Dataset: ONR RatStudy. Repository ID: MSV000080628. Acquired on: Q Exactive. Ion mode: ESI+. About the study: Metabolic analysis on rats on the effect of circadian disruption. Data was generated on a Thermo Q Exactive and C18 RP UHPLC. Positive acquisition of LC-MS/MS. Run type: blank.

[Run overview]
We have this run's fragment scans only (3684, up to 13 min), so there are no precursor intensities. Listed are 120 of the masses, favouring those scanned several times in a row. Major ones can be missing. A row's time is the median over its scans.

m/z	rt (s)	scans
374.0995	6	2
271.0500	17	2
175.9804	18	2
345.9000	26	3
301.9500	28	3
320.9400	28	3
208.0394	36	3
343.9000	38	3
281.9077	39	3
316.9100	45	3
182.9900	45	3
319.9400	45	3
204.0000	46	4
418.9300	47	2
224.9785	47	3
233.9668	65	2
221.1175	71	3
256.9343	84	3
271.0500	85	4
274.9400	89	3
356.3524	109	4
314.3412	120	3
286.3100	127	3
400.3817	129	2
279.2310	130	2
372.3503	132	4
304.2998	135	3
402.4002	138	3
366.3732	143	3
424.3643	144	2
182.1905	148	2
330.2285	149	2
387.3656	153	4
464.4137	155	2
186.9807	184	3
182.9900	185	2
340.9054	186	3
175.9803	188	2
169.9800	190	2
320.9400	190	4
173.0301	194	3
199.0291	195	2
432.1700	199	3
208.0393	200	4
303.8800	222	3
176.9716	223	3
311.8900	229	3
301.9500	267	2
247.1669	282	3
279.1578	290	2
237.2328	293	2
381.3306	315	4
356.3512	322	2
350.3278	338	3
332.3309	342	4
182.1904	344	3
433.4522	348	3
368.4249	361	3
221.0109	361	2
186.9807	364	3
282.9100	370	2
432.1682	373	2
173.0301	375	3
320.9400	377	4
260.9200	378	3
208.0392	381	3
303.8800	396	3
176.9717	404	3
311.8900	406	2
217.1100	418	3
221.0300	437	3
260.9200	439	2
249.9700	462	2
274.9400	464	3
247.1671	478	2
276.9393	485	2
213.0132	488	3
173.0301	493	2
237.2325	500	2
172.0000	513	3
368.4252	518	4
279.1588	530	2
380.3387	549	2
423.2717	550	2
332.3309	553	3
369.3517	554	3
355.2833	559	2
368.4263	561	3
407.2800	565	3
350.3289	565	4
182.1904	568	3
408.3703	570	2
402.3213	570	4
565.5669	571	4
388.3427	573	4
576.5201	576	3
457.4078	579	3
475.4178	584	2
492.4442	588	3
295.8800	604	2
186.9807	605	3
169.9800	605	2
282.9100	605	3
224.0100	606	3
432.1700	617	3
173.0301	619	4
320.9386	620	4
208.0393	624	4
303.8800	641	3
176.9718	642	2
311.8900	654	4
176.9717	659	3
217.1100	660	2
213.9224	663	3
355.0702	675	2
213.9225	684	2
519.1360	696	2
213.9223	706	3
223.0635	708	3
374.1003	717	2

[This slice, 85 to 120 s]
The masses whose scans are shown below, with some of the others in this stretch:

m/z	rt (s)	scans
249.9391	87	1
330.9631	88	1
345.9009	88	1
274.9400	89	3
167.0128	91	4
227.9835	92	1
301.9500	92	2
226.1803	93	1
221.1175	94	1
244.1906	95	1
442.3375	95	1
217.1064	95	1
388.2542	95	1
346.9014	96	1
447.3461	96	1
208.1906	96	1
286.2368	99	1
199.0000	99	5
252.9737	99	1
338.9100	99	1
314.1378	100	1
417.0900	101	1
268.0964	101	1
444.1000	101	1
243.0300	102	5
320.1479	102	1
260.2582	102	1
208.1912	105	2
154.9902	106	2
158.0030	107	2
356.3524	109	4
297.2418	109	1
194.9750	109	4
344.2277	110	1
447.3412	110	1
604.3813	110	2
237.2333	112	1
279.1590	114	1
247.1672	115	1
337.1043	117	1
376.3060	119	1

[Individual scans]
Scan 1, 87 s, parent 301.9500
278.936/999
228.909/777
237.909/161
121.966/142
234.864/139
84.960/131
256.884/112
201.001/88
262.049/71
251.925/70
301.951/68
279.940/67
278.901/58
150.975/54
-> Reads as inorganic or metal-containing ion. Confidence 0.80.

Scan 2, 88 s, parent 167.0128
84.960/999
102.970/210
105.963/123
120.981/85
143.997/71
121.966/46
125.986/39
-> Reads as inorganic or metal-containing ion. Confidence 0.80.

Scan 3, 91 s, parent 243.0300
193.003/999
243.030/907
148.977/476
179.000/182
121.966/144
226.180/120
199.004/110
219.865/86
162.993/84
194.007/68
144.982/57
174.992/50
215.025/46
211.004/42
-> Reads as metal adduct ion. Confidence 0.52.

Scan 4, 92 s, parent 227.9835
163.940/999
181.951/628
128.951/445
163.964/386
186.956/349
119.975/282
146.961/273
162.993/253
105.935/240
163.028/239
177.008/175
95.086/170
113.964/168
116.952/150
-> Reads as inorganic or metal-containing ion. Confidence 0.80.

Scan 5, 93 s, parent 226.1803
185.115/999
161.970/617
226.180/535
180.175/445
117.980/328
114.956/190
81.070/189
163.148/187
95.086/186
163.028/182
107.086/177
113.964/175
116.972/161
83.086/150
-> Best ion formula, uncertain: C13H24NO2+. This scan alone may not settle the call. Much of the strong signal is not assigned to this ion.

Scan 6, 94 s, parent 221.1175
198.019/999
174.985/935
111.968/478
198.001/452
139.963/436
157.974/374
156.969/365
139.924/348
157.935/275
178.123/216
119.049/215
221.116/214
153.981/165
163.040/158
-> C13H17O3+; most likely C13H16O3 as [M+H]+. No structure assigned. Much of the strong signal is not assigned to this ion.

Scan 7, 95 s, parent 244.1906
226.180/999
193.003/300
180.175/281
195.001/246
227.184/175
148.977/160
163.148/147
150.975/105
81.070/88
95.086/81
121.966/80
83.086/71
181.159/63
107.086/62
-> Tentatively N-Undecanoylglycine, CCCCCCCCCCC(=O)NCC(=O)O or a related isomer (C13H25NO3, [M+H]+). Confidence 0.52. Likely class: Carboxylic acids and derivatives.
Annotated peaks:
81.070 C6H9+
83.086 C6H11+
95.086 C7H11+
107.086 C8H11+
163.148 C12H19+
180.175 C12H22N+
181.159 C12H21O+
226.180 C13H24NO2+

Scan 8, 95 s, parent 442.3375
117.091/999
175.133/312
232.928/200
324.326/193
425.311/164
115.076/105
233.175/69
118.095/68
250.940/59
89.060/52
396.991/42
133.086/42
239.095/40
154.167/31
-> Likely PPG (7), CC(O)COC(C)COC(C)COC(C)COC(C)COC(C)COC(C)CO (C21H44O8, [M+NH4]+). Confidence 0.72. Likely class: Organooxygen compounds.
Annotated peaks:
89.060 C4H9O2+ (piece *COC(C)CO)
115.076 C6H11O2+
117.091 C6H13O2+
133.086 C6H13O3+
175.133 C9H19O3+
233.175 C12H25O4+
425.311 C21H45O8+
Possible structures for C21H44O8 [M+NH4]+ (probability):
PPG (7), CC(O)COC(C)COC(C)COC(C)COC(C)COC(C)COC(C)CO: 0.72
CC(O)COCC(C)OCC(C)OCC(C)OCC(C)OCC(C)OCC(C)O: 0.04
something else: 0.24

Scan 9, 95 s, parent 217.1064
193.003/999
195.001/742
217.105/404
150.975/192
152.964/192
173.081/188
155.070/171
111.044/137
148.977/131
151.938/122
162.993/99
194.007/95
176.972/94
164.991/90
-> Composition C10H17O5+; not identified further. This scan alone may not settle the call. Much of the strong signal is not assigned to this ion.

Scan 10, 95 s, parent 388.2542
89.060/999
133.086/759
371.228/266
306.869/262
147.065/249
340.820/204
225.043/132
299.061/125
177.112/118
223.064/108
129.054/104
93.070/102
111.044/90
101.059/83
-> Likely Octaethylene glycol, OCCOCCOCCOCCOCCOCCOCCOCCO (C16H34O9, [M+NH4]+). Confidence 0.83.
Annotated peaks:
89.060 C4H9O2+ (piece *CCOCCO)
93.070 C7H9+
101.059 C5H9O2+
111.044 C6H7O2+
129.054 C6H9O3+
133.086 C6H13O3+ (piece *CCOCCOCCO)
147.065 C6H11O4+
177.112 C8H17O4+ (piece *CCOCCOCCOCCO)
371.228 C16H35O9+
Possible structures for C16H34O9 [M+NH4]+ (probability):
Octaethylene glycol, OCCOCCOCCOCCOCCOCCOCCOCCO: 0.83
something else: 0.17

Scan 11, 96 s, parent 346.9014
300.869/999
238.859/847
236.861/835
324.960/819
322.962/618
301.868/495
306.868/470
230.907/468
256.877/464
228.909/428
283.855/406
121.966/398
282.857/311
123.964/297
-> Reads as inorganic or metal-containing ion. Confidence 0.80.

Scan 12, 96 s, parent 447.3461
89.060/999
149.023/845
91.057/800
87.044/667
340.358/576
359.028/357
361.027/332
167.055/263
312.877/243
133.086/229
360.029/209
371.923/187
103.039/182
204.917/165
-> Best ion formula, uncertain: C28H47O4+.

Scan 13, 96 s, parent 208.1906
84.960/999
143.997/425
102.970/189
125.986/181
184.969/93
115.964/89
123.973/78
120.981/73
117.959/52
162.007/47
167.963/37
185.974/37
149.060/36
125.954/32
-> Best ion formula, uncertain: C10H26NO3+. The call may need more than this one scan. Much of the strong signal is not assigned to this ion.

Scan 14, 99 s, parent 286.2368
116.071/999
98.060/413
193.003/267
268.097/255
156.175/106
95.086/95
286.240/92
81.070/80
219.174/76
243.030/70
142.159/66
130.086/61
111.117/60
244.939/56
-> Best ion formula, uncertain: C16H32NO3+. Confidence 0.87.
Annotated peaks:
81.070 C6H9+
95.086 C7H11+
98.060 C5H8NO+
111.117 C8H15+
116.071 C5H10NO2+
130.086 C6H12NO2+
142.159 C9H20N+
156.175 C10H22N+
219.174 C15H23O+
286.240 C16H32NO3+ (precursor)

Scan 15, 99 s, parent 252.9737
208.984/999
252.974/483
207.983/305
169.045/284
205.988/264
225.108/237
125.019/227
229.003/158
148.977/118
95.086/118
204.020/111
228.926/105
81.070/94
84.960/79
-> Reads as inorganic or metal-containing ion. Confidence 0.80.

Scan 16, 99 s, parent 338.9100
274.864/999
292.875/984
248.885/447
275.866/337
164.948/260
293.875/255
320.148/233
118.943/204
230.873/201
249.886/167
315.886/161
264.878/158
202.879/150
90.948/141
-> Reads as inorganic or metal-containing ion. Confidence 0.80.

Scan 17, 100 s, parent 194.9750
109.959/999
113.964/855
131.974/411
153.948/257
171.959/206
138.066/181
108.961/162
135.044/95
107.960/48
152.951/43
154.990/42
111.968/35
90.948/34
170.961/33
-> Reads as inorganic or metal-containing ion. Confidence 0.80.

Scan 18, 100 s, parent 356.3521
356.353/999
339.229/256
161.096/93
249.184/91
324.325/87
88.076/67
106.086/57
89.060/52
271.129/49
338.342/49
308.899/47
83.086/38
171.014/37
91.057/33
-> Neutral losses: H2O to 338.342, CH4O to 324.325.

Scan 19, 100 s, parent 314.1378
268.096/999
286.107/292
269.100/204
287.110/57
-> Likely Coumarin 314, CCOC(=O)c1cc2cc3c4c(c2oc1=O)CCCN4CCC3 (C18H19NO4, [M+H]+). Confidence 0.72. Likely class: Coumarins and derivatives.
Annotated peaks:
268.096 C16H14NO3+
286.107 C16H16NO4+
Possible structures for C18H19NO4 [M+H]+ (probability):
Coumarin 314, CCOC(=O)c1cc2cc3c4c(c2oc1=O)CCCN4CCC3: 0.72
something else: 0.28

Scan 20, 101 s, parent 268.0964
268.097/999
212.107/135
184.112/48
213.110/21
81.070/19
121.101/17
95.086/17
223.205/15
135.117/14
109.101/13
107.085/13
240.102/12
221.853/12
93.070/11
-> Composition C16H14NO3+; not identified further. Confidence 0.97.
Annotated peaks:
81.070 C6H9+
93.070 C7H9+
184.112 C13H14N+
212.107 C14H14NO+
240.102 C15H14NO2+
268.097 C16H14NO3+ (precursor)

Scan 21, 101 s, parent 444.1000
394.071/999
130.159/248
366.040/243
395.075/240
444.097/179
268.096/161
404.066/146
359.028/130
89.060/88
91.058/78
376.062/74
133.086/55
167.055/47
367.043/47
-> No confident match or formula.

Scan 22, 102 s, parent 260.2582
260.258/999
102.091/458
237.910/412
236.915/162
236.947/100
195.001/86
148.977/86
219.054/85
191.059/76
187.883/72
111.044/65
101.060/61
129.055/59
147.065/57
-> Best ion formula, uncertain: C15H34NO2+.

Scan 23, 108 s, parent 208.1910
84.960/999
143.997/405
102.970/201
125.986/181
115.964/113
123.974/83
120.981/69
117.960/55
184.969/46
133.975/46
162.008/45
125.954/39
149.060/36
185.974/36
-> Best ion formula, uncertain: C10H26NO3+. The call may need more than this one scan. Much of the strong signal is not assigned to this ion.

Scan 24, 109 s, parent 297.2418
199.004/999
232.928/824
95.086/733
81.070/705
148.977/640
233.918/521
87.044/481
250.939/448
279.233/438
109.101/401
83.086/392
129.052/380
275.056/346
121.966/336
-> Best ion formula, uncertain: C18H33O3+. Confidence 0.85.
Annotated peaks:
81.070 C6H9+
83.086 C6H11+
87.044 C4H7O2+
95.086 C7H11+
109.101 C8H13+
279.233 C18H31O2+

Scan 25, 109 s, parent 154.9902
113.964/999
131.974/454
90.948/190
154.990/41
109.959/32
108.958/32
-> Reads as inorganic or metal-containing ion. Confidence 0.80.

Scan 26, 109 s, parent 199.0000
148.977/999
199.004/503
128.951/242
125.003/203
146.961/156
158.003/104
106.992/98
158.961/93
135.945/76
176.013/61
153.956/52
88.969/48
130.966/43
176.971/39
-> Reads as inorganic or metal-containing ion. Confidence 0.80.

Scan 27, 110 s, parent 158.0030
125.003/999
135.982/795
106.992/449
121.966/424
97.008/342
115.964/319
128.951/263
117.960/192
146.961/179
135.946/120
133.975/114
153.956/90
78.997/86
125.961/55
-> Reads as inorganic or metal-containing ion. Confidence 0.80.

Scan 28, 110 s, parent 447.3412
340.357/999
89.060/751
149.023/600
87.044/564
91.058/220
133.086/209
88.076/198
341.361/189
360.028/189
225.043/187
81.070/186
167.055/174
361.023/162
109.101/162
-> Unknown.

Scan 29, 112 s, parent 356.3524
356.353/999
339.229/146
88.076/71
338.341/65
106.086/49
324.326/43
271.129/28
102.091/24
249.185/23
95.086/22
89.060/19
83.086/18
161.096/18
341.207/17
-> Best ion formula, uncertain: C22H46NO2+. Confidence 0.69.
Annotated peaks:
83.086 C6H11+
88.076 C4H10NO+
95.086 C7H11+
102.091 C5H12NO+
106.086 C4H12NO2+
324.326 C21H42NO+
338.341 C22H44NO+
356.353 C22H46NO2+ (precursor)

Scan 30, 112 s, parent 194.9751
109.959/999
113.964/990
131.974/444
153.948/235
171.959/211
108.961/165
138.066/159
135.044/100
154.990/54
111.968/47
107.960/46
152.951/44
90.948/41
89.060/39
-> Reads as inorganic or metal-containing ion. Confidence 0.80.

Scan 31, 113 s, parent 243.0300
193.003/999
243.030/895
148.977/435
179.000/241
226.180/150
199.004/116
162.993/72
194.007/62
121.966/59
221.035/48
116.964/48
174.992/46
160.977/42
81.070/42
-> Reads as metal adduct ion. Confidence 0.52.

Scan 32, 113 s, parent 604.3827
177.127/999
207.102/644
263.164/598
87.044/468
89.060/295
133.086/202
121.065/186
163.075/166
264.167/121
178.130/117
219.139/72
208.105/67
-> [M+NH4]+ of C34H50O8; probably Cc1cc(CCC(=O)OCCOCCOCCOC(=O)CCc2cc(C)c(O)c(C(C)(C)C)c2)cc(C(C)(C)C)c1O or a near isomer. Confidence 0.81.
Annotated peaks:
87.044 C4H7O2+
121.065 C8H9O+
163.075 C10H11O2+
177.127 C12H17O+
207.102 C12H15O3+
219.139 C14H19O2+
263.164 C16H23O3+
Possible structures for C34H50O8 [M+NH4]+ (probability):
Cc1cc(CCC(=O)OCCOCCOCCOC(=O)CCc2cc(C)c(O)c(C(C)(C)C)c2)cc(C(C)(C)C)c1O: 0.27
Cc1cc(O)c(C(C)(C)C)cc1CCC(=O)OCCOCCOCCOC(=O)CCc1cc(C(C)(C)C)c(O)cc1C: 0.08
CCCCc1cc(CCC(=O)OCCOCCOCCOC(=O)CCc2cc(C)c(O)c(CCCC)c2)cc(C)c1O: 0.04
Cc1cc(CCC(=O)OCCOCCOCCOC(=O)CCc2cc(C)c(O)c(CC(C)C)c2)cc(CC(C)C)c1O: 0.04
Cc1c(CCC(=O)OCCOCCOCCOC(=O)CCc2ccc(O)c(C(C)(C)C)c2C)ccc(O)c1C(C)(C)C: 0.03
something else: 0.54

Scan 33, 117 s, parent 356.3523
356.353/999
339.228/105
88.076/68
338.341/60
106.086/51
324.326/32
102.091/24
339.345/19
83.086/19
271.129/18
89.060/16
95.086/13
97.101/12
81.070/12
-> Best ion formula, uncertain: C22H46NO2+. Confidence 0.57.
Annotated peaks:
81.070 C6H9+
83.086 C6H11+
88.076 C4H10NO+
95.086 C7H11+
97.101 C7H13+
102.091 C5H12NO+
106.086 C4H12NO2+
324.326 C21H42NO+
338.341 C22H44NO+
356.353 C22H46NO2+ (precursor)

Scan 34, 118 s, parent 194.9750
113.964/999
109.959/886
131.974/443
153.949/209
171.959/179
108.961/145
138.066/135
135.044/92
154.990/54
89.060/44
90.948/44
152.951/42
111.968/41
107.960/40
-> Reads as inorganic or metal-containing ion. Confidence 0.80.

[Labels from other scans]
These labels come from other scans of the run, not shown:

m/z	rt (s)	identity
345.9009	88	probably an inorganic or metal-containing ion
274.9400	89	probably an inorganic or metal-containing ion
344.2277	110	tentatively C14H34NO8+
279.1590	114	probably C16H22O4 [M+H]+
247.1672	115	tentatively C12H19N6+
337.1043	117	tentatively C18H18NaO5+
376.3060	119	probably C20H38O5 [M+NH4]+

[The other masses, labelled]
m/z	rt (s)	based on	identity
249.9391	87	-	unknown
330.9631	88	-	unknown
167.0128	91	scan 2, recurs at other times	probably an inorganic or metal-containing ion (perhaps background, or a peak's tail)
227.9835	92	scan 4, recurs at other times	probably an inorganic or metal-containing ion (perhaps background, or a peak's tail)
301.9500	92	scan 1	probably an inorganic or metal-containing ion
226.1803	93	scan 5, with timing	probably [M+H-H2O]+ of the molecule that gives 244.1906 (tentatively N-Undecanoylglycine or an isomer)
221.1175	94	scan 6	probably C13H16O3 [M+H]+ (the spectrum may be mixed)
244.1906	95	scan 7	tentatively N-Undecanoylglycine or an isomer, C13H25NO3 [M+H]+
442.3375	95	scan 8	likely PPG (7), C21H44O8 [M+NH4]+, usually a lab contaminant
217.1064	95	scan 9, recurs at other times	probably C10H17O5+ (the spectrum may be mixed) (perhaps background, or a peak's tail)
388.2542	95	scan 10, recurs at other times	likely Octaethylene glycol, C16H34O9 [M+NH4]+, usually a lab contaminant (perhaps background, or a peak's tail)
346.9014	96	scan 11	probably an inorganic or metal-containing ion
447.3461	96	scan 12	tentatively C28H47O4+
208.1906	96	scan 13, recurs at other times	tentatively C10H26NO3+ (the spectrum may be mixed) (perhaps background, or a peak's tail)
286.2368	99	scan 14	tentatively C16H32NO3+
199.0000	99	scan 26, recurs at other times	probably an inorganic or metal-containing ion (perhaps background, or a peak's tail)
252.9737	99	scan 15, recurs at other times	probably an inorganic or metal-containing ion (perhaps background, or a peak's tail)
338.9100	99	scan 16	probably an inorganic or metal-containing ion
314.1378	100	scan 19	likely Coumarin 314, C18H19NO4 [M+H]+, usually a lab contaminant
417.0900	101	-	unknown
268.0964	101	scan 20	C16H14NO3+
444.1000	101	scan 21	unknown
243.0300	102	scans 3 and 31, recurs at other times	probably a metal adduct ion (perhaps background, or a peak's tail)
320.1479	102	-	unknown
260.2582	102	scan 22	tentatively C15H34NO2+
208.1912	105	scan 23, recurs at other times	tentatively C10H26NO3+ (the spectrum may be mixed) (perhaps background, or a peak's tail)
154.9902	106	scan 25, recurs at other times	probably an inorganic or metal-containing ion (perhaps background, or a peak's tail)
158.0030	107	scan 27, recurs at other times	probably an inorganic or metal-containing ion (perhaps background, or a peak's tail)
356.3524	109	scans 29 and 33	tentatively C22H46NO2+
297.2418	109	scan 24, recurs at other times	tentatively C18H33O3+ (perhaps background, or a peak's tail)
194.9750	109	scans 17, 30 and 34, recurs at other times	probably an inorganic or metal-containing ion (perhaps background, or a peak's tail)
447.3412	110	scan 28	unknown
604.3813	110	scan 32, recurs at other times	likely Cc1cc(CCC(=O)OCCOCCOCCOC(=O)CCc2cc(C)c(O)c(C(C)(C)C)c2)cc(C(C)(C)C)c1O or an isomer, C34H50O8 [M+NH4]+, usually a lab contaminant (perhaps background, or a peak's tail)
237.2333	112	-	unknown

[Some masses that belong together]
- At 95 s, 2 masses probably come from one molecule, tentatively N-Undecanoylglycine or an isomer (C13H25NO3): 244.1906 [M+H]+ and 226.1803 [M+H-H2O]+.